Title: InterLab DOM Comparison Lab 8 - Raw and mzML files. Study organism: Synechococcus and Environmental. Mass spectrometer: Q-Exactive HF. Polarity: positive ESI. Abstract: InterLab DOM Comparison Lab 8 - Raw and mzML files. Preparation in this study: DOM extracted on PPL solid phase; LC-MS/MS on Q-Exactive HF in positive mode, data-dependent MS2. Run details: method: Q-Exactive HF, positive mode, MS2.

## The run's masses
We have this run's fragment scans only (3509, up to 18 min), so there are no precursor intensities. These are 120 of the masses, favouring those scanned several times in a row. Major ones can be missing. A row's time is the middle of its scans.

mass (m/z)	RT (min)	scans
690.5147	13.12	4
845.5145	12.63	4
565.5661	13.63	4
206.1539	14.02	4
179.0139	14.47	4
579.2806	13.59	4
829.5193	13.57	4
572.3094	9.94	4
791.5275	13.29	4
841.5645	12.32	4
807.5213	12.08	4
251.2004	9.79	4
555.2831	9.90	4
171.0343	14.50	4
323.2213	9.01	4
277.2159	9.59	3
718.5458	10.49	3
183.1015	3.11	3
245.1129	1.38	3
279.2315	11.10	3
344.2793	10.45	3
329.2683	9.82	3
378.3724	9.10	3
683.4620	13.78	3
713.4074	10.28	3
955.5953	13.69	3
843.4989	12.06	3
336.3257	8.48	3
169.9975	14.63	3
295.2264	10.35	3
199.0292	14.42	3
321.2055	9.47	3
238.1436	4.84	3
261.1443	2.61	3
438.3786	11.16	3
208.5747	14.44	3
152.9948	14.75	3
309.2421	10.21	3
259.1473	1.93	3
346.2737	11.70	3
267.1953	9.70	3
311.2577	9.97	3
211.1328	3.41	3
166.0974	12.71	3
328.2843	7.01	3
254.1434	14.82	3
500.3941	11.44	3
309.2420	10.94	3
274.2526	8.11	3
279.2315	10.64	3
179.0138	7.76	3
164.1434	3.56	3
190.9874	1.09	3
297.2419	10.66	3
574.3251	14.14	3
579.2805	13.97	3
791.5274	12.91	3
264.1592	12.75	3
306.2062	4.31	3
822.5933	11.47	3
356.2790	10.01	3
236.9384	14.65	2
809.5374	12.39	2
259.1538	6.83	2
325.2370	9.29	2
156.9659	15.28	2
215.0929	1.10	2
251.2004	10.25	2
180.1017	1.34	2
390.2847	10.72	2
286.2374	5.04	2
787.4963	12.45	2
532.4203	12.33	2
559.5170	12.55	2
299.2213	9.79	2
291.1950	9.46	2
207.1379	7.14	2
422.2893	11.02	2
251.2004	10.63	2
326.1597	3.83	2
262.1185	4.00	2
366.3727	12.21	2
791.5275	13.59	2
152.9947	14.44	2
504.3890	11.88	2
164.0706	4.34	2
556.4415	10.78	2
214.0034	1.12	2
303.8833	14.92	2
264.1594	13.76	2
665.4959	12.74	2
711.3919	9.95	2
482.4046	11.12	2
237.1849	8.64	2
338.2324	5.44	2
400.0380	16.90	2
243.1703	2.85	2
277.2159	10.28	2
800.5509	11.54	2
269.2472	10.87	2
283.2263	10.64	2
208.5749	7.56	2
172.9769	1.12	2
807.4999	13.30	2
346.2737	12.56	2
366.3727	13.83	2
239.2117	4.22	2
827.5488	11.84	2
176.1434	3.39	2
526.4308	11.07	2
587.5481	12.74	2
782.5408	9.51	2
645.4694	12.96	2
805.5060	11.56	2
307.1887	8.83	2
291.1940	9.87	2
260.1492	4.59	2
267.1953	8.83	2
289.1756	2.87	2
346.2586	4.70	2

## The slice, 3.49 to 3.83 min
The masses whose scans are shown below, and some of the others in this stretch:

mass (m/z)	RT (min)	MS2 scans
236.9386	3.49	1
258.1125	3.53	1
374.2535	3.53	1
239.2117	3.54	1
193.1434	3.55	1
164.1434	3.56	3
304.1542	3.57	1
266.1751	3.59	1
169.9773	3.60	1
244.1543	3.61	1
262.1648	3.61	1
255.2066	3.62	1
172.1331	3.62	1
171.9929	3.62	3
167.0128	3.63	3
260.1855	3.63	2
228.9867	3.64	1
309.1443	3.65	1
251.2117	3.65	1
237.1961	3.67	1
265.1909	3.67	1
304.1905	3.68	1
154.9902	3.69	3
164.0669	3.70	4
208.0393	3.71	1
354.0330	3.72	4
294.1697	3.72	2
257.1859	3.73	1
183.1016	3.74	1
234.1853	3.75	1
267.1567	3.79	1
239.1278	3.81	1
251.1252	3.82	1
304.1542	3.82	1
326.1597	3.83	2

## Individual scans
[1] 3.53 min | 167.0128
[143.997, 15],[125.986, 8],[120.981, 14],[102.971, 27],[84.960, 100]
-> Reads as inorganic or metal-containing ion. Estimated probability 0.80.

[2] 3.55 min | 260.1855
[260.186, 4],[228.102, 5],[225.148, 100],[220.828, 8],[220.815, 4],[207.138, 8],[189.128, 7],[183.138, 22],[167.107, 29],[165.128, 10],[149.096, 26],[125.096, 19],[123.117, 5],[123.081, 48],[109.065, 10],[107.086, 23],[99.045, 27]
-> C13H26NO4+; most likely C13H22O4 as [M+NH4]+. No structure assigned. Estimated probability 0.97.
Peak assignments:
260.186 = C13H26NO4+ (precursor)
225.148 = C13H21O3+
207.138 = C13H19O2+
189.128 = C13H17O+
183.138 = C11H19O2+
167.107 = C10H15O2+
165.128 = C11H17O+
149.096 = C10H13O+
125.096 = C8H13O+
123.117 = C9H15+
123.081 = C8H11O+
109.065 = C7H9O+
107.086 = C8H11+
99.045 = C5H7O2+

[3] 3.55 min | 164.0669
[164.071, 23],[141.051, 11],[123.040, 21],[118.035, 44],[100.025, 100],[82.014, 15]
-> Reads as magnesium adduct ion (MgC6H10N3O+). Estimated probability 0.56.

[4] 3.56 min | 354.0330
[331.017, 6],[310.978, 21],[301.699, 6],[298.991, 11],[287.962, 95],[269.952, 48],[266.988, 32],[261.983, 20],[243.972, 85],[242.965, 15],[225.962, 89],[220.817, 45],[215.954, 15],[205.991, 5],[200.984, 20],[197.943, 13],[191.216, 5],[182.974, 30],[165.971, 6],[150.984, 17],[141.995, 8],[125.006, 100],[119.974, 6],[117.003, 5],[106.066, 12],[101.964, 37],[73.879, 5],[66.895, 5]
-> Reads as inorganic or metal-containing ion. Estimated probability 0.80.

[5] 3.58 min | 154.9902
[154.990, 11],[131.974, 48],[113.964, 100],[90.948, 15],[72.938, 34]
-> Reads as inorganic or metal-containing ion. Estimated probability 0.80.

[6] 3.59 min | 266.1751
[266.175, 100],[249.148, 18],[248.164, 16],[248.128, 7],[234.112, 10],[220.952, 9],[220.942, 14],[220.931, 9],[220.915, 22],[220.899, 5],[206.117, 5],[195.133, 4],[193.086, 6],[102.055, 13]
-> Tentative composition C15H24NO3+.

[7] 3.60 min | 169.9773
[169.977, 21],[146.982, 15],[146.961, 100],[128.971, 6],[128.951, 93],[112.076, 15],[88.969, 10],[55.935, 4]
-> Reads as inorganic or metal-containing ion. Estimated probability 0.80.

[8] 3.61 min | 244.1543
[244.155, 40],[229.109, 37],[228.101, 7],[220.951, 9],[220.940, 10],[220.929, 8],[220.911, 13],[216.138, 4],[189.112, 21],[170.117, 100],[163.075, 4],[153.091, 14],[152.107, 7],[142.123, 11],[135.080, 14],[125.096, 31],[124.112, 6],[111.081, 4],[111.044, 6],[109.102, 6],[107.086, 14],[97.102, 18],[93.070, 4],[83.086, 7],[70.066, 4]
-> Ion formula C12H22NO4+; adduct and structure open. Estimated probability 1.00.
Peak assignments:
244.155 = C12H22NO4+ (precursor)
189.112 = C9H17O4+
170.117 = C9H16NO2+
163.075 = C10H11O2+
153.091 = C9H13O2+
152.107 = C9H14NO+
142.123 = C8H16NO+
135.080 = C9H11O+
125.096 = C8H13O+
124.112 = C8H14N+
111.081 = C7H11O+
111.044 = C6H7O2+
109.102 = C8H13+
107.086 = C8H11+
97.102 = C7H13+
93.070 = C7H9+
83.086 = C6H11+
70.066 = C4H8N+

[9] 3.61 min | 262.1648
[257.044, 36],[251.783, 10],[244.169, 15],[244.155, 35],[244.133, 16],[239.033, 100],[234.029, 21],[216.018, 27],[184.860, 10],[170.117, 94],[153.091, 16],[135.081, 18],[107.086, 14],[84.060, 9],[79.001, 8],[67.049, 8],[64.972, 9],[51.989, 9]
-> Ion formula C12H24NO5+; adduct and structure open. Another ion of the same compound would help confirm this.

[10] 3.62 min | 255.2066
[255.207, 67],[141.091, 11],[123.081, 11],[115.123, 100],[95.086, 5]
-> Ion formula C14H27N2O2+; adduct and structure open. Estimated probability 0.99.
Peak assignments:
255.207 = C14H27N2O2+ (precursor)
141.091 = C8H13O2+
123.081 = C8H11O+
115.123 = C6H15N2+
95.086 = C7H11+

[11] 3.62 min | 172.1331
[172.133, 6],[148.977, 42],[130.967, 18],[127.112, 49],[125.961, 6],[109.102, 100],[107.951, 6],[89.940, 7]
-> Ion formula C9H18NO2+; adduct and structure open. Estimated probability 1.00.
Peak assignments:
172.133 = C9H18NO2+ (precursor)
127.112 = C8H15O+
109.102 = C8H13+

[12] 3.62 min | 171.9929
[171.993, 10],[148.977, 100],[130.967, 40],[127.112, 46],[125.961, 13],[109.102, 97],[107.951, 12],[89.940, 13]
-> Reads as inorganic or metal-containing ion. Estimated probability 0.80.

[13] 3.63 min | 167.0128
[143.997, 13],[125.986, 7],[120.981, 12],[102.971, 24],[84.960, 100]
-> Reads as inorganic or metal-containing ion. Estimated probability 0.80.

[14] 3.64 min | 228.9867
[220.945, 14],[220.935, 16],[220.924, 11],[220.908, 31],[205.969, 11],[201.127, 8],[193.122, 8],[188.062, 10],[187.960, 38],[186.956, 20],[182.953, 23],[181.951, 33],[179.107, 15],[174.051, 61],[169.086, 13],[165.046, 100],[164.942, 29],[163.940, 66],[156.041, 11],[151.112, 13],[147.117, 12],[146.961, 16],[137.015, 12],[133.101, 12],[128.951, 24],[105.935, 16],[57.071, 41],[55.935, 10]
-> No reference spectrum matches. No confident formula.

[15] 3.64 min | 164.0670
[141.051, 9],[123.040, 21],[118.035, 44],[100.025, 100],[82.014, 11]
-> Reads as magnesium adduct ion (MgC6H10N3O+). Estimated probability 0.56.

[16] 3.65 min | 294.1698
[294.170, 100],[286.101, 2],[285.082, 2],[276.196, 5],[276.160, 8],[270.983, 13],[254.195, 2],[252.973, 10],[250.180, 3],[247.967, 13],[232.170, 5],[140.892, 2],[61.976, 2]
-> Tentative composition C16H24NO4+.

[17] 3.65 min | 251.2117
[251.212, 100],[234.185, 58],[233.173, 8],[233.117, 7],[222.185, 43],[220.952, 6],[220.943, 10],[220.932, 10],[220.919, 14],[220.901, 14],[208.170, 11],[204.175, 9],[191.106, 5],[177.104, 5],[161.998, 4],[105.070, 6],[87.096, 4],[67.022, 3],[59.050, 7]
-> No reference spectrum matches. Formula candidates: C15H27N2O+ 0.93. If right, neutral C15H26N2O, [M+H]+. Assuming C15H27N2O+: assigned ions: 234.185 C15H24NO+, 222.185 C14H24NO+, 208.170 C13H22NO+, 204.175 C14H22N+, 105.070 C8H9+, 59.050 C3H7O+. Precursor loses NH3 to 234.185.

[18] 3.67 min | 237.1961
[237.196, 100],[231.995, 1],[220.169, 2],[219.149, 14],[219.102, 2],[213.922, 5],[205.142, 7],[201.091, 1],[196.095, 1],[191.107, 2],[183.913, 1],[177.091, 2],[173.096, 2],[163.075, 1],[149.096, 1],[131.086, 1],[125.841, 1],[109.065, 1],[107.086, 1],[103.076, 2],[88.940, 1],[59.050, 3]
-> Ion formula C14H25N2O+; adduct and structure open. Another ion of the same compound would help confirm this.

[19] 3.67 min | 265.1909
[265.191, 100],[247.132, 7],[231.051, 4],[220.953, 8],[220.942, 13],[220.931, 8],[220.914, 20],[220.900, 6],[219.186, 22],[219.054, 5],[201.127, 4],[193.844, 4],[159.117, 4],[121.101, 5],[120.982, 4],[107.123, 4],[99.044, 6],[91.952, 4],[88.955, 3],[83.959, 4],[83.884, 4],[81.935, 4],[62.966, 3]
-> Tentative composition C15H25N2O2+. Another ion of the same compound would help confirm this.

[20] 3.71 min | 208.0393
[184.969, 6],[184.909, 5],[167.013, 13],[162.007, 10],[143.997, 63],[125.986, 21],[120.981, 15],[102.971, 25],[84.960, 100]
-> Reads as calcium adduct ion (CaC7H10N3O2+). Estimated probability 0.80.

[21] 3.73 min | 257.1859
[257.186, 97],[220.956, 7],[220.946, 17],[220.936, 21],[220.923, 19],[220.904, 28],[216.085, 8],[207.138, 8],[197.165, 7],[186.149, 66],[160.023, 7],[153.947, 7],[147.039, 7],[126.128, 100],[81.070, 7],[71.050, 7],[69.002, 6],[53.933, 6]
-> Ion formula C13H25N2O3+; adduct and structure open. A better scan would help confirm this. Estimated probability 0.96.
Peak assignments:
257.186 = C13H25N2O3+ (precursor)
197.165 = C11H21N2O+
186.149 = C10H20NO2+
126.128 = C8H16N+
81.070 = C6H9+

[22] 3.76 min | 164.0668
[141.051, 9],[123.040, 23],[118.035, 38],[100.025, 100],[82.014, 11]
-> Reads as magnesium adduct ion (MgC6H10N3O+). Estimated probability 0.56.

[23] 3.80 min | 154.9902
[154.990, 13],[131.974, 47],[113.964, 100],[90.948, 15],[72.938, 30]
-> Reads as inorganic or metal-containing ion. Estimated probability 0.80.

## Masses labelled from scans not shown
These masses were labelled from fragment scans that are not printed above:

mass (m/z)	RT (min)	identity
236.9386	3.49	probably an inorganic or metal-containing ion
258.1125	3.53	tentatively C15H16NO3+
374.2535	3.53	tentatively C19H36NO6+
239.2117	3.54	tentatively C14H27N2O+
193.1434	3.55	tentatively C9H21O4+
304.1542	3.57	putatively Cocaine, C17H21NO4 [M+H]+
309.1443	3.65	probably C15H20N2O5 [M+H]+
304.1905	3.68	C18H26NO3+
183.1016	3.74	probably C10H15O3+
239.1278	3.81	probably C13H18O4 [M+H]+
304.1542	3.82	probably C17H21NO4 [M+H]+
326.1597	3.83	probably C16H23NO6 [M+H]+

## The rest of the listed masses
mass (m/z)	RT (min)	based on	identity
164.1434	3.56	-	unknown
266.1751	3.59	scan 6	tentatively C15H24NO3+
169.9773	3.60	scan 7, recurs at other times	probably an inorganic or metal-containing ion (perhaps background, or a peak's tail)
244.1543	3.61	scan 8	C12H22NO4+
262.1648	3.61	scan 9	probably C12H24NO5+
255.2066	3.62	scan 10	C14H27N2O2+
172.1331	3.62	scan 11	C9H18NO2+
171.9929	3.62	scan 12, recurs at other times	probably an inorganic or metal-containing ion (perhaps background, or a peak's tail)
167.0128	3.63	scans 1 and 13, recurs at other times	probably an inorganic or metal-containing ion (perhaps background, or a peak's tail)
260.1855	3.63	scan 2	probably C13H22O4 [M+NH4]+
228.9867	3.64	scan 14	unknown
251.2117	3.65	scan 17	unknown
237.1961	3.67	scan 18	probably C14H25N2O+
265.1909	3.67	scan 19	tentatively C15H25N2O2+
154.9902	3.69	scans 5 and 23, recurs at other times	probably an inorganic or metal-containing ion (perhaps background, or a peak's tail)
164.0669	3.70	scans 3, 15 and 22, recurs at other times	probably a magnesium adduct ion (perhaps background, or a peak's tail)
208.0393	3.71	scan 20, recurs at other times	probably a calcium adduct ion (perhaps background, or a peak's tail)
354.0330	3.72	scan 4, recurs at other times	probably an inorganic or metal-containing ion (perhaps background, or a peak's tail)
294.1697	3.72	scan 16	tentatively C16H24NO4+
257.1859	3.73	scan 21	probably C13H25N2O3+
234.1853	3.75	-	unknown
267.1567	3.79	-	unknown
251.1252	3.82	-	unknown